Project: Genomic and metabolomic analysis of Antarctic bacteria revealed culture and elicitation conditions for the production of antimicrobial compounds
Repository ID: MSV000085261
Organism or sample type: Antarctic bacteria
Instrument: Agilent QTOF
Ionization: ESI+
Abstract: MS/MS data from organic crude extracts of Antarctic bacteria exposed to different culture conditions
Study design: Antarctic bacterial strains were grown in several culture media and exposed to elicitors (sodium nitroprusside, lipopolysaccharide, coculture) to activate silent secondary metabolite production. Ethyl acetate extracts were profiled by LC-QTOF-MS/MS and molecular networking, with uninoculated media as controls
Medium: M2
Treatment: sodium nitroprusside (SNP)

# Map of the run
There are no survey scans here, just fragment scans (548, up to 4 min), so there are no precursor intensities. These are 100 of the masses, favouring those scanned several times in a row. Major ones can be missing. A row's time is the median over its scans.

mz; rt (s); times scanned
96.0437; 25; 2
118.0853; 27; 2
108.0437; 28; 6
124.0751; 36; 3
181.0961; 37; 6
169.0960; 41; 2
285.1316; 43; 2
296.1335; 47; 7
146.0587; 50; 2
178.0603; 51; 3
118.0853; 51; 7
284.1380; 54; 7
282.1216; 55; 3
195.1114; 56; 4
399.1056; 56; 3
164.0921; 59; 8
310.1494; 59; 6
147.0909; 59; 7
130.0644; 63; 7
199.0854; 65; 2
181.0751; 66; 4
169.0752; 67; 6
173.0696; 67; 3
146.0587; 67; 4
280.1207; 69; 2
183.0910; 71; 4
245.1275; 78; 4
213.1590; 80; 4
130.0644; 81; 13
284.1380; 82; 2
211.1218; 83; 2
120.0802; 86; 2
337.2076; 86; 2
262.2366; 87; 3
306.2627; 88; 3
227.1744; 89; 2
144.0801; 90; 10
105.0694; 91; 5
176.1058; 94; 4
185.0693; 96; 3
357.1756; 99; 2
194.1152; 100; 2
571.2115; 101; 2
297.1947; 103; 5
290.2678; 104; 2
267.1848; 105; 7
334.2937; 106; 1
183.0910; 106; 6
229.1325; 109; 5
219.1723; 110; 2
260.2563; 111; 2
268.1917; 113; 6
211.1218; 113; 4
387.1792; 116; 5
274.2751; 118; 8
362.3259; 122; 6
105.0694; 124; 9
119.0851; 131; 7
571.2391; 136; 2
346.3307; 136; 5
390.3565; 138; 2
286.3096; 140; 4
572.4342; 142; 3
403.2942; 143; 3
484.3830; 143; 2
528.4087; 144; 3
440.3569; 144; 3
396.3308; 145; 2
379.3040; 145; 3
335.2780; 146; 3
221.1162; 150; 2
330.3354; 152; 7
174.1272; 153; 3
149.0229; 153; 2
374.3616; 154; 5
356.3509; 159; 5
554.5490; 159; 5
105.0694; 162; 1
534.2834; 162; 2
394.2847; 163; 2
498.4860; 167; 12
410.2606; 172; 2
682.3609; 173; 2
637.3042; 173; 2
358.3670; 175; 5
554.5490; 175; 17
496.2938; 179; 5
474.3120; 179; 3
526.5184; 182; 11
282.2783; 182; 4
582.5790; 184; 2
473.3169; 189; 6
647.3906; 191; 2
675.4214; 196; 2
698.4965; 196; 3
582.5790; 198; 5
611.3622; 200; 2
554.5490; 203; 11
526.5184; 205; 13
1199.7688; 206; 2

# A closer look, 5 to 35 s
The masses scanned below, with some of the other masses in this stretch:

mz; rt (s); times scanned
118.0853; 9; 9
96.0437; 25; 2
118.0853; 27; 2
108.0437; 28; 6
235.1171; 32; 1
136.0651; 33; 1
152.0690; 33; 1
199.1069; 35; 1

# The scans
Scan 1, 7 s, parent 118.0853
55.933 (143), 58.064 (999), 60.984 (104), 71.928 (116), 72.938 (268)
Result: The ion is C5H12NO2+. Likely class: Carboxylic acids and derivatives.
Assigned peaks:
  58.064 = C3H8N+ (loss of C2H4O2)

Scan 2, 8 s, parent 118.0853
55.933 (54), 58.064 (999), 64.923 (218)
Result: The ion is C5H12NO2+.
Assigned peaks:
  58.064 = C3H8N+ (loss of C2H4O2)

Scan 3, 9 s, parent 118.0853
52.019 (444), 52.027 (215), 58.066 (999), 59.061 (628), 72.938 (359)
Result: The ion is C5H12NO2+.
Assigned peaks:
  58.066 = C3H8N+ (loss of C2H4O2)
  52.019 = C3H2N+

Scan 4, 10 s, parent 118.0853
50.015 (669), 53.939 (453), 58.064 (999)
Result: Ion formula probably C5H12NO2+.
Assigned peaks:
  58.064 = C3H8N+ (loss of C2H4O2)

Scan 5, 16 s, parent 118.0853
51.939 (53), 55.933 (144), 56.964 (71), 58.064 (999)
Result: The ion is C5H12NO2+. Likely class: Carboxylic acids and derivatives.
Assigned peaks:
  58.064 = C3H8N+ (loss of C2H4O2)

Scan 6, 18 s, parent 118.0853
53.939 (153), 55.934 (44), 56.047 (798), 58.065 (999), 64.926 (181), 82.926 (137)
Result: The ion is C5H12NO2+. This scan alone may not settle the call. Much of the strong signal is not assigned to this ion.

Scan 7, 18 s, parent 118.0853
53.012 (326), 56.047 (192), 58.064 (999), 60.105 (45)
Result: The ion is C5H12NO2+.
Assigned peaks:
  58.064 = C3H8N+ (loss of C2H4O2)

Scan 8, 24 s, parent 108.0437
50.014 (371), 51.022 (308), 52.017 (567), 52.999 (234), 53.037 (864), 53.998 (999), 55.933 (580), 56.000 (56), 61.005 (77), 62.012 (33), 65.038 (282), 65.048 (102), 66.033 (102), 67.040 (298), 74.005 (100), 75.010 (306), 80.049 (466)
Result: Likely formula C6H5NO ([M+H]+, ion C6H6NO+).
Assigned peaks:
  80.049 = C5H6N+ (loss of CO)
  66.033 = C4H4N+ (loss of C2H2O)
  65.038 = C5H5+ (loss of HNCO)
  53.998 = C2NO+ (loss of C4H6)
  52.017 = C3H2N+ (loss of C3H4O)
  51.022 = C4H3+ (loss of C2H3NO)

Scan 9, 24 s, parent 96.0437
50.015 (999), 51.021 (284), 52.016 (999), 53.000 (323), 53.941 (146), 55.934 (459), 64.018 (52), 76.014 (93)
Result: The ion is C5H6NO+. This scan alone may not settle the call.
Assigned peaks:
  64.018 = C4H2N+ (loss of CH4O)
  53.000 = C3HO+ (loss of C2H5N)
  51.021 = C4H3+ (loss of CH3NO)

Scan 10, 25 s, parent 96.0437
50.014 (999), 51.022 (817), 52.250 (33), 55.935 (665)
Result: Ion formula probably C5H6NO+.
Assigned peaks:
  51.022 = C4H3+ (loss of CH3NO)

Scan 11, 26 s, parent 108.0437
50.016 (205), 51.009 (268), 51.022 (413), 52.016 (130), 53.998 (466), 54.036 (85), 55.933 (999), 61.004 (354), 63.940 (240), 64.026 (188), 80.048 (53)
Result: The ion is C6H6NO+. This scan alone may not settle the call. Much of the strong signal is not assigned to this ion.

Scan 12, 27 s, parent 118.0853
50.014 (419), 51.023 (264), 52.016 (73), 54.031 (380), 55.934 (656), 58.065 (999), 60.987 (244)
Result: Ion formula probably C5H12NO2+. Likely class: Carboxylic acids and derivatives.
Assigned peaks:
  58.065 = C3H8N+ (loss of C2H4O2)
  51.023 = C4H3+

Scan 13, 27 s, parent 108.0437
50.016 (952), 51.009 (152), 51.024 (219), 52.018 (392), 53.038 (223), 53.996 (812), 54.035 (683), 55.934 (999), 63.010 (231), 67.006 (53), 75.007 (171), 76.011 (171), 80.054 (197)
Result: Ion formula probably C6H6NO+.
Assigned peaks:
  54.035 = C3H4N+ (loss of C3H2O)
  53.996 = C2NO+ (loss of C4H6)
  53.038 = C4H5+ (loss of C2HNO)
  52.018 = C3H2N+ (loss of C3H4O)
  51.024 = C4H3+ (loss of C2H3NO)

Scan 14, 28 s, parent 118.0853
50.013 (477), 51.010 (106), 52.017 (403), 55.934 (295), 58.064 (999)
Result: Ion formula probably C5H12NO2+.
Assigned peaks:
  58.064 = C3H8N+ (loss of C2H4O2)
  52.017 = C3H2N+

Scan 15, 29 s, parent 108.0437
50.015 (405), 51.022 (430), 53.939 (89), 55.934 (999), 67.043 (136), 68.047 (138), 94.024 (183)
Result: The ion is C6H6NO+. This scan alone may not settle the call. Much of the strong signal is not assigned to this ion.

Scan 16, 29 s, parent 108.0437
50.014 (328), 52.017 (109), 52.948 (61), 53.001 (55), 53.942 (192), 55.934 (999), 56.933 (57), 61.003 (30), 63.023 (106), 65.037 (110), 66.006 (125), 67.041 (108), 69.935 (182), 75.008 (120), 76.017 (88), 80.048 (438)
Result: Ion formula probably C6H6NO+. Much of the strong signal is not assigned to this ion.

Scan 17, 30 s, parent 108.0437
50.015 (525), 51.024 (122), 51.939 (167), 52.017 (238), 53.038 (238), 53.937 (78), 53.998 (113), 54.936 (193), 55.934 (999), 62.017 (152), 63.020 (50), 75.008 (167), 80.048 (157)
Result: The ion is C6H6NO+. This scan alone may not settle the call. Much of the strong signal is not assigned to this ion.

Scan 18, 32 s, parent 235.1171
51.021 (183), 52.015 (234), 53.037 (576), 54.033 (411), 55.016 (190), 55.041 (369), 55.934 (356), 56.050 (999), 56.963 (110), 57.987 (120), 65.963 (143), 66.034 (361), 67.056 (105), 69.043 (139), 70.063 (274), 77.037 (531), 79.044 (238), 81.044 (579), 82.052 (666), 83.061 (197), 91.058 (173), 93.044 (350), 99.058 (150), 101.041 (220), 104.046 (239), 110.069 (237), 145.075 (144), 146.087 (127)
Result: [M+H]+ of C11H14N4O2; a weak lead is Cyclo(his-pro), O=C1C(Cc2cnc[nH]2)N=C(O)C2CCCN12 or something close to it. Likely class: Carboxylic acids and derivatives. This scan alone may not settle the call.
Assigned peaks:
  145.075 = C9H9N2+ (loss of C2H6N2O2)
  110.069 = C5H8N3+ (loss of C6H7NO2)
  93.044 = C5H5N2+ (loss of C6H10N2O2)
  83.061 = C4H7N2+ (loss of C7H8N2O2)
  81.044 = C4H5N2+ (loss of C7H10N2O2)
  77.037 = C6H5+ (loss of C5H10N4O2)
  69.043 = C3H5N2+ (loss of C8H10N2O2)
  66.034 = C4H4N+ (loss of C7H11N3O2)
  56.050 = C3H6N+ (loss of C8H9N3O2)
  54.033 = C3H4N+ (loss of C8H11N3O2)
  53.037 = C4H5+ (loss of C7H10N4O2)
  51.021 = C4H3+ (loss of C7H12N4O2)
Candidates for C11H14N4O2 [M+H]+, with the chance of each:
  Cyclo(his-pro), O=C1C(Cc2cnc[nH]2)N=C(O)C2CCCN12, p=32%
  something else, p=68%

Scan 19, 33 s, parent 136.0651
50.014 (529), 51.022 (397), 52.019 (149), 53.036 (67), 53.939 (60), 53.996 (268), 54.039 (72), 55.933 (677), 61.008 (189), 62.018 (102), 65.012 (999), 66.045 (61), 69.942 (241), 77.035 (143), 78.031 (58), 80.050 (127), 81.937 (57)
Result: Small ions: 80.050 C5H6N+. No confident formula. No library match.

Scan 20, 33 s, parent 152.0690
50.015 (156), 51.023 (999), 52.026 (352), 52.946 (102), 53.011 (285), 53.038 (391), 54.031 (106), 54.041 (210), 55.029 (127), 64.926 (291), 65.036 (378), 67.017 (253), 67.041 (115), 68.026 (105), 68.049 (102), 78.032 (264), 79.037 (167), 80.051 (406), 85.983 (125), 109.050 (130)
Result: Ion formula probably C8H10NO2+. Much of the strong signal is not assigned to this ion.

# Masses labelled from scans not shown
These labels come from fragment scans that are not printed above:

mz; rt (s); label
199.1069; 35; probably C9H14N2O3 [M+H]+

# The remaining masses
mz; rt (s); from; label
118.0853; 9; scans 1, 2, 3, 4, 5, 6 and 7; C5H12NO2+
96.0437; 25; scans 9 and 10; probably C5H6NO+
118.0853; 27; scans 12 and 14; tentatively C5H12NO2+
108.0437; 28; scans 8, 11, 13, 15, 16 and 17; probably C6H5NO [M+H]+
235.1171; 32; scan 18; tentatively Cyclo(his-pro) or an isomer, C11H14N4O2 [M+H]+
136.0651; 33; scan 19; unknown
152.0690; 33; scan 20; tentatively C8H10NO2+ (the spectrum may be mixed)